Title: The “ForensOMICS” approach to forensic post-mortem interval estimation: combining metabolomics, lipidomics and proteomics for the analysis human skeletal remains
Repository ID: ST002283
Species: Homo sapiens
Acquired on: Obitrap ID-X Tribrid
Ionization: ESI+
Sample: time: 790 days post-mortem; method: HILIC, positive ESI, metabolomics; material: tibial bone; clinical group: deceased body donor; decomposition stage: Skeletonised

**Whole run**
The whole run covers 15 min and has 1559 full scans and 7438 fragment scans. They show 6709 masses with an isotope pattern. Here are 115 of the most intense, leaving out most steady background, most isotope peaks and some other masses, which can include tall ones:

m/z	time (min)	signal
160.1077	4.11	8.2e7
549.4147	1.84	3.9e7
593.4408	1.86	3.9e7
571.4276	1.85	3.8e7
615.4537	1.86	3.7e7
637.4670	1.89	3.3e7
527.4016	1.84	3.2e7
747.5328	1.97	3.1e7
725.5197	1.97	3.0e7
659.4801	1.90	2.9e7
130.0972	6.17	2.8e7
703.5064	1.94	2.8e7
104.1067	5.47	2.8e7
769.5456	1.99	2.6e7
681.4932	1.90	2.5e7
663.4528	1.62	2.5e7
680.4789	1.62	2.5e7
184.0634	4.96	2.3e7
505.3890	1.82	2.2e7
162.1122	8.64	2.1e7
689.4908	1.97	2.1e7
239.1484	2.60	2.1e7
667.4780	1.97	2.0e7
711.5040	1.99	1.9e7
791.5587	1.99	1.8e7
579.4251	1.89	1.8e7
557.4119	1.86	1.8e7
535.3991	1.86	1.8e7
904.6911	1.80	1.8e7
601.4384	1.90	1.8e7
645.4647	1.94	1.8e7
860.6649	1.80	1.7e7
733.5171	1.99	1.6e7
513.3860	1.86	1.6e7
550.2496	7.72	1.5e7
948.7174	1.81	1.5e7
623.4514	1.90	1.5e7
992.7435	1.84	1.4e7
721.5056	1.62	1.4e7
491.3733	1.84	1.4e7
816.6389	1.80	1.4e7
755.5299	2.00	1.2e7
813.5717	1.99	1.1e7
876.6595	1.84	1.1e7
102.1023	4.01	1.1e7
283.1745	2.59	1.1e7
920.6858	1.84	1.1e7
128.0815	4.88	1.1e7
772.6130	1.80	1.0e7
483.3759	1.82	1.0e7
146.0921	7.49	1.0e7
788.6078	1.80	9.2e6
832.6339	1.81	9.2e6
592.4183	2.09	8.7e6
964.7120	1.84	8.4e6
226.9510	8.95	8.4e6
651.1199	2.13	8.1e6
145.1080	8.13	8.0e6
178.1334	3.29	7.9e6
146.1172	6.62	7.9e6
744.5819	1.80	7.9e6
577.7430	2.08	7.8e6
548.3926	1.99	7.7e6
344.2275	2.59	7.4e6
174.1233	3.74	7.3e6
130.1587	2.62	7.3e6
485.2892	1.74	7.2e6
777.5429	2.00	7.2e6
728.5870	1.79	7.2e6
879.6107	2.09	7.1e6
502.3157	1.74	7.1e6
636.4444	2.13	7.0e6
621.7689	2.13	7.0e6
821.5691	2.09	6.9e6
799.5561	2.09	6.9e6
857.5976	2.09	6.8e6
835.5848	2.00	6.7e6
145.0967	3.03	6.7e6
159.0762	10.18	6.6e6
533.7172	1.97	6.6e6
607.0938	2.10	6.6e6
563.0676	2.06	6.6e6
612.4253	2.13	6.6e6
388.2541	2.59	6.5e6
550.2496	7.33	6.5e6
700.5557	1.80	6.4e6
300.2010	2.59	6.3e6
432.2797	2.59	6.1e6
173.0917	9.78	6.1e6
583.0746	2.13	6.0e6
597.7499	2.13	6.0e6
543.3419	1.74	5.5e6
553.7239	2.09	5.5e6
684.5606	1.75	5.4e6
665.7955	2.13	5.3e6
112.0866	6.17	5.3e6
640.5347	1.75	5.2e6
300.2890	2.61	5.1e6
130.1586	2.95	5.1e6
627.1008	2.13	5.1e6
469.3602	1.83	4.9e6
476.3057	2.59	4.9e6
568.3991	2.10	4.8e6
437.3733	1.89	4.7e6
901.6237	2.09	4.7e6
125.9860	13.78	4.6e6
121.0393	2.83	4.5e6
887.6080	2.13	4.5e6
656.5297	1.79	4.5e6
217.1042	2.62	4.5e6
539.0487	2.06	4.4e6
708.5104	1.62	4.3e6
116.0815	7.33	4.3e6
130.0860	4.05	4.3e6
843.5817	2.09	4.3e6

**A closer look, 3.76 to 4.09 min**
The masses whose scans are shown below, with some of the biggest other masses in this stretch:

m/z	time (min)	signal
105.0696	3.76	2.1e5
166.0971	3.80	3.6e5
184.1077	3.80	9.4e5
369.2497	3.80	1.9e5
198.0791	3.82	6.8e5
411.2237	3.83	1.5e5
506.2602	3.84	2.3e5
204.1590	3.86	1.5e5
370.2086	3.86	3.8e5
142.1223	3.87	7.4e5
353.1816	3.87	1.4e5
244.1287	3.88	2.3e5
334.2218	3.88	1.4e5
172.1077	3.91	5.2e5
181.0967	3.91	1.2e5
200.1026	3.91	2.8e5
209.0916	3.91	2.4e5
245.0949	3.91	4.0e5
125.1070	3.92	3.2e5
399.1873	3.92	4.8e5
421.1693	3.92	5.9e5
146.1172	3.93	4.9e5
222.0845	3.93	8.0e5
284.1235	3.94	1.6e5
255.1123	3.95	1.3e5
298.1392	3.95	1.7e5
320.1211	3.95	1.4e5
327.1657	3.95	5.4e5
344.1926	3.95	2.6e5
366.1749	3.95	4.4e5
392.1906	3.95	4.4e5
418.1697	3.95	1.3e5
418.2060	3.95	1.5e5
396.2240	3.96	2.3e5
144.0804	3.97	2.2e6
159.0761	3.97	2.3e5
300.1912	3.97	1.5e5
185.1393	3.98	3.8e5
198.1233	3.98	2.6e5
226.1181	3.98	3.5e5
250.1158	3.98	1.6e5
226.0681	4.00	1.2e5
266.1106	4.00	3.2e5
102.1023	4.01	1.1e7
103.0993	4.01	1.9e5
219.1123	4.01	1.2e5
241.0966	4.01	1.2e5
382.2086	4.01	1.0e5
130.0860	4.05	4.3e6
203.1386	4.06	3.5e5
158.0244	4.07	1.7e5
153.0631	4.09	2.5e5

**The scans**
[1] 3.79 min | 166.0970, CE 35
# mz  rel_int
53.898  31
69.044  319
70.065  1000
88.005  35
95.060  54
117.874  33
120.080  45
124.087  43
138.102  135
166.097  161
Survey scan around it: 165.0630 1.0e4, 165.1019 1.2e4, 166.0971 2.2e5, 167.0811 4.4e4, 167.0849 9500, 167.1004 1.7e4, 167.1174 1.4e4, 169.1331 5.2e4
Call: Composition C8H12N3O+; not identified further. Confidence 0.99.
Peaks:
166.097 precursor
138.102 C7H12N3+ (CO lost)
124.087 C6H10N3+ (C2H2O lost)
95.060 C5H7N2+ (C3H5NO lost)
70.065 C4H8N+ (C4H4N2O lost)
69.044 C3H5N2+ (C5H7NO lost)

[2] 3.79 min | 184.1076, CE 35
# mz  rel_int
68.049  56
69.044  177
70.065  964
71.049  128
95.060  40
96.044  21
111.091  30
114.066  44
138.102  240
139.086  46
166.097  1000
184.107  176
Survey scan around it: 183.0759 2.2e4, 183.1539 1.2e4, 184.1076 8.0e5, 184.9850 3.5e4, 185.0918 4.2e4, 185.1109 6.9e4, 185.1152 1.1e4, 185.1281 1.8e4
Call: Composition C8H14N3O2+; not identified further. Confidence 0.99.
Peaks:
184.107 precursor
166.097 C8H12N3O+ (H2O lost)
139.086 C7H11N2O+ (CH3NO lost)
138.102 C7H12N3+ (CH2O2 lost)
114.066 C4H8N3O+ (C4H6O lost)
71.049 C4H7O+ (C4H7N3O lost)
70.065 C4H8N+ (C4H6N2O2 lost)
69.044 C3H5N2+ (C5H9NO2 lost)
68.049 C4H6N+ (C4H8N2O2 lost)

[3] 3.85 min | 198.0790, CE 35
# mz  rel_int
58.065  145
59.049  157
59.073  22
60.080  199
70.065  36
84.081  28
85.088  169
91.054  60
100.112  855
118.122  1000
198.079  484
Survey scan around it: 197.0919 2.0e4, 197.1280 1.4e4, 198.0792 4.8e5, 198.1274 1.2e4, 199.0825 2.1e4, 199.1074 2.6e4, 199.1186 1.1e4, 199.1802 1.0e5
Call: Best ion formula, uncertain: C6H16NO4S+. Confidence 0.83.
Peaks:
198.079 precursor
118.122 C6H16NO+ (SO3 lost)
100.112 C6H14N+ (H2O4S lost)
60.080 C3H10N+ (C3H6O4S lost)
59.049 C3H7O+ (C3H9NO3S lost)
58.065 C3H8N+ (C3H8O4S lost)

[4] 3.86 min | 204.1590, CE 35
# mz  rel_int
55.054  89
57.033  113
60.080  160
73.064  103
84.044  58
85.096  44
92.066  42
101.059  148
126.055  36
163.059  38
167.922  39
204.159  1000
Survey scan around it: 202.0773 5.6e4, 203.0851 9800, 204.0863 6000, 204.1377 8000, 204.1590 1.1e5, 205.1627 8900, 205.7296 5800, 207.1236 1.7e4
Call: Composition C10H22NO3+; not identified further. Confidence 1.00.
Peaks:
204.159 precursor
101.059 C5H9O2+ (C5H13NO lost)
84.044 C4H6NO+
73.064 C4H9O+ (C6H13NO2 lost)
60.080 C3H10N+ (C7H12O3 lost)
57.033 C3H5O+ (C7H17NO2 lost)
55.054 C4H7+ (C6H15NO3 lost)

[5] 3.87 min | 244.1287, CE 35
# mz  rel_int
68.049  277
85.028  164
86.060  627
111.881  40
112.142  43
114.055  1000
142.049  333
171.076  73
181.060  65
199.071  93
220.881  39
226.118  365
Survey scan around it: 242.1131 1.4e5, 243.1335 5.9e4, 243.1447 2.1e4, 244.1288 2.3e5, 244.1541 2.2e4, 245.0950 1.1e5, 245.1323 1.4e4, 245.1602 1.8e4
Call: Composition C10H18N3O4+; not identified further. Confidence 0.99.
Peaks:
226.118 C10H16N3O3+ (H2O lost)
199.071 C8H11N2O4+ (C2H7N lost)
181.060 C8H9N2O3+
171.076 C7H11N2O3+ (C3H7NO lost)
142.049 C6H8NO3+ (C4H10N2O lost)
114.055 C5H8NO2+ (C5H10N2O2 lost)
86.060 C4H8NO+ (C6H10N2O3 lost)
85.028 C4H5O2+ (C6H13N3O2 lost)
68.049 C4H6N+ (C6H12N2O4 lost)

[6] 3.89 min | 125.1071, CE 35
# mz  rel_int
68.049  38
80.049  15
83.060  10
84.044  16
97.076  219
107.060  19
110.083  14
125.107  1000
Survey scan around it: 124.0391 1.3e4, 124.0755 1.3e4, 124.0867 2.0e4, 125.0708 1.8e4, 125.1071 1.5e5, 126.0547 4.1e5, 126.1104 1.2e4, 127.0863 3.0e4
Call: Composition C7H13N2+; not identified further. Confidence 1.00.
Peaks:
125.107 precursor
97.076 C5H9N2+ (C2H4 lost)
83.060 C4H7N2+ (C3H6 lost)
80.049 C5H6N+ (C2H7N lost)
68.049 C4H6N+ (C3H7N lost)

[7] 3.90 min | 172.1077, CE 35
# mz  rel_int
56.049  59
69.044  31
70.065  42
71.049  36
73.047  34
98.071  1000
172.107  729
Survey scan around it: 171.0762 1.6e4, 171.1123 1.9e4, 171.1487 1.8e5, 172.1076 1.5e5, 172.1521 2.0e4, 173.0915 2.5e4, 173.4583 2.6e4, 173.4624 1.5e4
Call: Ion C7H14N3O2+, likely [M+H]+ of C7H13N3O2; structure open. Confidence 0.97.
Peaks:
172.107 precursor
98.071 C4H8N3+ (C3H6O2 lost)
70.065 C4H8N+ (C3H6N2O2 lost)
56.049 C3H6N+ (C4H8N2O2 lost)

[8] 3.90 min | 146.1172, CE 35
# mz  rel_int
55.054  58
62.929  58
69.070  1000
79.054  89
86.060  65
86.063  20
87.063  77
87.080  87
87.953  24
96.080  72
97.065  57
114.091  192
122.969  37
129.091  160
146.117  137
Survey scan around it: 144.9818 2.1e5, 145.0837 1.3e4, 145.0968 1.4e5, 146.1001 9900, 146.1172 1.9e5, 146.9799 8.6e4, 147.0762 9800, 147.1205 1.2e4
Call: Composition C7H16NO2+; not identified further. Confidence 1.00.
Peaks:
146.117 precursor
129.091 C7H13O2+ (NH3 lost)
114.091 C6H12NO+ (CH4O lost)
97.065 C6H9O+
96.080 C6H10N+
87.080 C5H11O+ (C2H5NO lost)
86.060 C4H8NO+ (C3H8O lost)
79.054 C6H7+
69.070 C5H9+ (C2H7NO2 lost)
55.054 C4H7+ (C3H9NO2 lost)

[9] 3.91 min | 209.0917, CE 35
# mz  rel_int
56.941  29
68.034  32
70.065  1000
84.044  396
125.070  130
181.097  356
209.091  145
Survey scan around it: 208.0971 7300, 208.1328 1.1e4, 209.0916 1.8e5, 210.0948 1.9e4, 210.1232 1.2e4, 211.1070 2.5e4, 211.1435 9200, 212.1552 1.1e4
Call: Composition C10H13N2O3+; not identified further. Confidence 1.00.
Peaks:
209.091 precursor
181.097 C9H13N2O2+ (CO lost)
125.070 C6H9N2O+ (C4H4O2 lost)
84.044 C4H6NO+ (C6H7NO2 lost)
70.065 C4H8N+ (C6H5NO3 lost)

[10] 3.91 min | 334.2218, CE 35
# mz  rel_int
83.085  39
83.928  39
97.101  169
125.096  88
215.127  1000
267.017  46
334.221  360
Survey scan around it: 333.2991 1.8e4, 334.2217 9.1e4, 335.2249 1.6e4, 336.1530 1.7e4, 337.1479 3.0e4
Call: The ion is best explained as C16H32NO6+.
Peaks:
334.221 precursor
215.127 C11H19O4+ (C5H13NO2 lost)
125.096 C8H13O+
97.101 C7H13+

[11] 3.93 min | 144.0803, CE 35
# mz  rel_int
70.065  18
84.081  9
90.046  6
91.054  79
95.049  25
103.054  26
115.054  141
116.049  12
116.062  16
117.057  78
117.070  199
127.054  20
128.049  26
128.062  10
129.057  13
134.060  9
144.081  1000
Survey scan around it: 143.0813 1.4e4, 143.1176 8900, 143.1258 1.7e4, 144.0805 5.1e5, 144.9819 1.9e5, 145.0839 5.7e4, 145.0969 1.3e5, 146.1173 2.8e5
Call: Composition C10H10N+; not identified further. Confidence 0.99.
Peaks:
144.081 precursor
128.049 C9H6N+ (CH4 lost)
127.054 C10H7+ (NH3 lost)
117.070 C9H9+ (HCN lost)
117.057 C8H7N+•
116.049 C8H6N+ (C2H4 lost)
115.054 C9H7+ (CH3N lost)
103.054 C8H7+ (C2H3N lost)
91.054 C7H7+ (C3H3N lost)

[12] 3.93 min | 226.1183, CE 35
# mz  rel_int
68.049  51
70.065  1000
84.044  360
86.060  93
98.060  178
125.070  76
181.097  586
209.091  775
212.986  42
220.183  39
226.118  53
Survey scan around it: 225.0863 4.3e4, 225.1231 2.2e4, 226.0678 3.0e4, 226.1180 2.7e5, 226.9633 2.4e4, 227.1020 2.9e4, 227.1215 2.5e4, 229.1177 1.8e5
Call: Composition C10H16N3O3+; not identified further. Confidence 1.00. Likely class: Carboxylic acids and derivatives.
Peaks:
226.118 precursor
209.091 C10H13N2O3+ (NH3 lost)
181.097 C9H13N2O2+ (CH3NO lost)
125.070 C6H9N2O+ (C4H7NO2 lost)
98.060 C5H8NO+ (C5H8N2O2 lost)
86.060 C4H8NO+ (C6H8N2O2 lost)
84.044 C4H6NO+ (C6H10N2O2 lost)
70.065 C4H8N+ (C6H8N2O3 lost)
68.049 C4H6N+ (C6H10N2O3 lost)

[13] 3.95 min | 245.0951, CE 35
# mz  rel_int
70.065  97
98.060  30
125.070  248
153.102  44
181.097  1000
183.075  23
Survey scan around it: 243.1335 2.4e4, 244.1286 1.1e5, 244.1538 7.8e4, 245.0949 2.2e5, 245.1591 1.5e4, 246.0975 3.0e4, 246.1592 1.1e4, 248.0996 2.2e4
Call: [M+H]+ of C10H16N2O3S; a weak lead is Cyclo(L-Pro-OMet), C[S+]([O-])CCC1NC(=O)C2CCCN2C1=O or something close to it. Confidence 0.61.
Peaks:
181.097 C9H13N2O2+ (CH4OS lost)
153.102 C8H13N2O+ (C2H4O2S lost)
125.070 C6H9N2O+ (C4H8O2S lost)
70.065 C4H8N+ (C6H9NO3S lost)

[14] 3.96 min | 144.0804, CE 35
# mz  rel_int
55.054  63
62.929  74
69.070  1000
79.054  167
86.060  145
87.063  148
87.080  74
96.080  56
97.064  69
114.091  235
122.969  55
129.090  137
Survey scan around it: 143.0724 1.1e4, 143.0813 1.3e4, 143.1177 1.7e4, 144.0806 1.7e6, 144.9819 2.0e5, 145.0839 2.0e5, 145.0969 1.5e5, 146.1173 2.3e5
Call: Best ion formula, uncertain: C10H10N+.

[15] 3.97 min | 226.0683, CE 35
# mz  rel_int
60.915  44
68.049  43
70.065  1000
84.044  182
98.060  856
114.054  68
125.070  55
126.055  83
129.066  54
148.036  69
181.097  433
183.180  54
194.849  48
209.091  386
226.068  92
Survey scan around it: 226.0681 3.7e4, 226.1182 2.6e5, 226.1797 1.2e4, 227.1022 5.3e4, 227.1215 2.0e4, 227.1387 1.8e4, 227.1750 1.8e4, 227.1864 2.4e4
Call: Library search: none. No formula scored well. The spectrum may be mixed.

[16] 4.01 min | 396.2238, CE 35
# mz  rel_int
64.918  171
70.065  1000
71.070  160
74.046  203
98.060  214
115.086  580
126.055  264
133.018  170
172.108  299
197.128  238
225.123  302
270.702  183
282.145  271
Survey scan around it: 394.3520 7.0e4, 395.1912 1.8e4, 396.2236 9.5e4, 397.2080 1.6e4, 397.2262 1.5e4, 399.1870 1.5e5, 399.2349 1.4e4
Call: Ion C18H30N5O5+, likely [M+H]+ of C18H29N5O5; structure open. Confidence 0.88. Likely class: Polypeptides.
Peaks:
282.145 C13H20N3O4+ (C5H10N2O lost)
225.123 C11H17N2O3+ (C7H13N3O2 lost)
197.128 C10H17N2O2+ (C8H13N3O3 lost)
172.108 C7H14N3O2+
126.055 C6H8NO2+
115.086 C5H11N2O+
98.060 C5H8NO+
70.065 C4H8N+

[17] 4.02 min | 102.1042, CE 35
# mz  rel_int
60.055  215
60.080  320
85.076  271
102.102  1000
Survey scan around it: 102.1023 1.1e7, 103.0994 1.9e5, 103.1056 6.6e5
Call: Ion C4H12N3+, likely [M+H]+ of C4H11N3; structure open. Confidence 0.82. Likely class: Organonitrogen compounds.
Peaks:
102.102 precursor
85.076 C4H9N2+ (NH3 lost)
60.080 C3H10N+ (CH2N2 lost)
Ranked candidates for C4H11N3 [M+H]+:
2-propylguanidine, CCCN=C(N)N 37%
something else 63%

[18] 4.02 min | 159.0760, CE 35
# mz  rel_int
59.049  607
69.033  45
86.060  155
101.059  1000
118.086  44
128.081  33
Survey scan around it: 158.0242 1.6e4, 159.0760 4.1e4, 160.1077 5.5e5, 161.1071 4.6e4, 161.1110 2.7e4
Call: Ion C6H11N2O3+, likely [M+H]+ of C6H10N2O3; structure open. Confidence 0.72.
Peaks:
101.059 C5H9O2+ (CH2N2O lost)
86.060 C4H8NO+ (C2H3NO2 lost)
69.033 C4H5O+ (C2H6N2O2 lost)
59.049 C3H7O+ (C3H4N2O2 lost)

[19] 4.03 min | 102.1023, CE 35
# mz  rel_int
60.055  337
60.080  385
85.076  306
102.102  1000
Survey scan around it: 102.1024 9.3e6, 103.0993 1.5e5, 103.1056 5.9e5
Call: [M+H]+ of C4H11N3; best candidate, uncertain: 2-propylguanidine, CCCN=C(N)N. Confidence 0.53.
Peaks:
102.102 precursor
85.076 C4H9N2+ (NH3 lost)
60.080 C3H10N+ (CH2N2 lost)
Ranked candidates for C4H11N3 [M+H]+:
2-propylguanidine, CCCN=C(N)N 53%
something else 47%

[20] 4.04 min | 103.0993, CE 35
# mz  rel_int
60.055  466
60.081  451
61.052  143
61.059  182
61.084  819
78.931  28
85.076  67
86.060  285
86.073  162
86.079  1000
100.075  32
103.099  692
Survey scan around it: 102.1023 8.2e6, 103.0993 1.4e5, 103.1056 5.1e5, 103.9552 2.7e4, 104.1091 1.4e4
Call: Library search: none. No formula scored well. The spectrum may be mixed.

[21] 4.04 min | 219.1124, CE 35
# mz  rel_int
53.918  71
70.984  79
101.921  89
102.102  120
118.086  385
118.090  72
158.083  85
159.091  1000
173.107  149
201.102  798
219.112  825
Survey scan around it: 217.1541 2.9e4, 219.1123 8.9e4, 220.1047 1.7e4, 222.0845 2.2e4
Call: Ion C12H15N2O2+, likely [M+H]+ of C12H14N2O2; structure open. Confidence 0.95.
Peaks:
219.112 precursor
201.102 C12H13N2O+ (H2O lost)
173.107 C11H13N2+ (CH2O2 lost)
159.091 C10H11N2+ (C2H4O2 lost)
Ranked candidates for C12H14N2O2 [M+H]+:
3-(5,6-dimethyl-1H-benzimidazol-2-yl)propanoic acid, Cc1cc2nc(CCC(=O)O)[nH]c2cc1C 23%
something else 77%

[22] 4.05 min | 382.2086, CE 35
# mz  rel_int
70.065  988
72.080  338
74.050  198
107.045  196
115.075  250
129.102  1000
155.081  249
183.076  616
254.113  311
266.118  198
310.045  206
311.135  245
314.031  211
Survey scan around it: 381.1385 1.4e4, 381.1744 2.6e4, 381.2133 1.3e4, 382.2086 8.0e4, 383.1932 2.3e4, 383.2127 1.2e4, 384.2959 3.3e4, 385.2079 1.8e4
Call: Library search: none. No formula scored well.

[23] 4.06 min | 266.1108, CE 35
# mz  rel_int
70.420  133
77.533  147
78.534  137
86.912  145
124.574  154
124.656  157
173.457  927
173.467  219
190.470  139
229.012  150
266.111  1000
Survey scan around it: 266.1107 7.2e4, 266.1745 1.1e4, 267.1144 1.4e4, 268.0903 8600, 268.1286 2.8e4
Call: Best ion formula, uncertain: C10H17N3NaO4+. Another ion of the same compound would help confirm this. Some main peaks are unassigned, so the spectrum may be mixed.

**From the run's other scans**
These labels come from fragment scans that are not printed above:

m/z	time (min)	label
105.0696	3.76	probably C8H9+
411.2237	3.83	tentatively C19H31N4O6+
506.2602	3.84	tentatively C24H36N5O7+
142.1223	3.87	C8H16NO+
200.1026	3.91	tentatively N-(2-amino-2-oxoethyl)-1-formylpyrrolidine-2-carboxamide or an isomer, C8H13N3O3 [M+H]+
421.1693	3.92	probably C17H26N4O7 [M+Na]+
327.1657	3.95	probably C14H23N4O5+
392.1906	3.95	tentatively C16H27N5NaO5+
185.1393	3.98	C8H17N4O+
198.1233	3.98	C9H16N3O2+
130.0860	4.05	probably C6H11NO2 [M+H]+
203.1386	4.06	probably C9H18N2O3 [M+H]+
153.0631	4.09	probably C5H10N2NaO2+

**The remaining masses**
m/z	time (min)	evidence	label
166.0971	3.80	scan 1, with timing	C8H12N3O+, probably an in-source fragment of the molecule that gives 184.1077 (C8H14N3O2+)
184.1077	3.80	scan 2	C8H14N3O2+
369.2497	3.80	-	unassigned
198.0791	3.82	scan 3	tentatively C6H16NO4S+
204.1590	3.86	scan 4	C10H22NO3+
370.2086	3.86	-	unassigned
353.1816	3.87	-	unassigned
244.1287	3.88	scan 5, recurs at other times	C10H18N3O4+ (perhaps background, or a peak's tail)
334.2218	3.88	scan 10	C16H32NO6+
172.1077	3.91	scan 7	probably C7H13N3O2 [M+H]+
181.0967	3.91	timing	probably an in-source fragment of the molecule that gives 245.0949 (tentatively Cyclo(L-Pro-OMet) or an isomer)
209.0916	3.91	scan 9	C10H13N2O3+
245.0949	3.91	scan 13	tentatively Cyclo(L-Pro-OMet) or an isomer, C10H16N2O3S [M+H]+
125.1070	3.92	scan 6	C7H13N2+
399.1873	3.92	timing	probably [M+H]+ of the molecule that gives 421.1693 (C17H26N4O7)
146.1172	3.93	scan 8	C7H16NO2+
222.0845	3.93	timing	probably [M+Na]+ of the molecule that gives 200.1026 (C8H13N3O3)
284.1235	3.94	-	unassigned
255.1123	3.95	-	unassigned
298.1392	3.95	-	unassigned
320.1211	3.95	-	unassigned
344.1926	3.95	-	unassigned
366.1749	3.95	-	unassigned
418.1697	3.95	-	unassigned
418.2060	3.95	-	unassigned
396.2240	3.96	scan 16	probably C18H29N5O5 [M+H]+
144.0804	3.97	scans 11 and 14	C10H10N+
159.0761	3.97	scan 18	probably C6H10N2O3 [M+H]+
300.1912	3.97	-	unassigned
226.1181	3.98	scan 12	C10H16N3O3+
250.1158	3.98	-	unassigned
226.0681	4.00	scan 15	unassigned
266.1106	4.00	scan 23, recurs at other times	tentatively C10H17N3NaO4+ (the spectrum may be mixed) (perhaps background, or a peak's tail)
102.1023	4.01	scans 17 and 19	tentatively 2-propylguanidine, C4H11N3 [M+H]+
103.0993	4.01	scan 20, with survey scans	probably an isotope peak of 102.1023
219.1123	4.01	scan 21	probably C12H14N2O2 [M+H]+
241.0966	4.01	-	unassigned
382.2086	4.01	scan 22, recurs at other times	unassigned (perhaps background, or a peak's tail)
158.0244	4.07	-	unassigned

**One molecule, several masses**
- At 3.91 min, 2 masses probably come from one molecule, tentatively Cyclo(L-Pro-OMet) or an isomer (C10H16N2O3S): 245.0949 [M+H]+ and 181.0967 fragment.
- At 3.91 min, 2 masses probably come from one molecule, tentatively N-(2-amino-2-oxoethyl)-1-formylpyrrolidine-2-carboxamide or an isomer (C8H13N3O3): 200.1026 [M+H]+ and 222.0845 [M+Na]+.
- At 3.92 min, 2 masses probably come from one molecule, C17H26N4O7: 421.1693 [M+Na]+ and 399.1873 [M+H]+.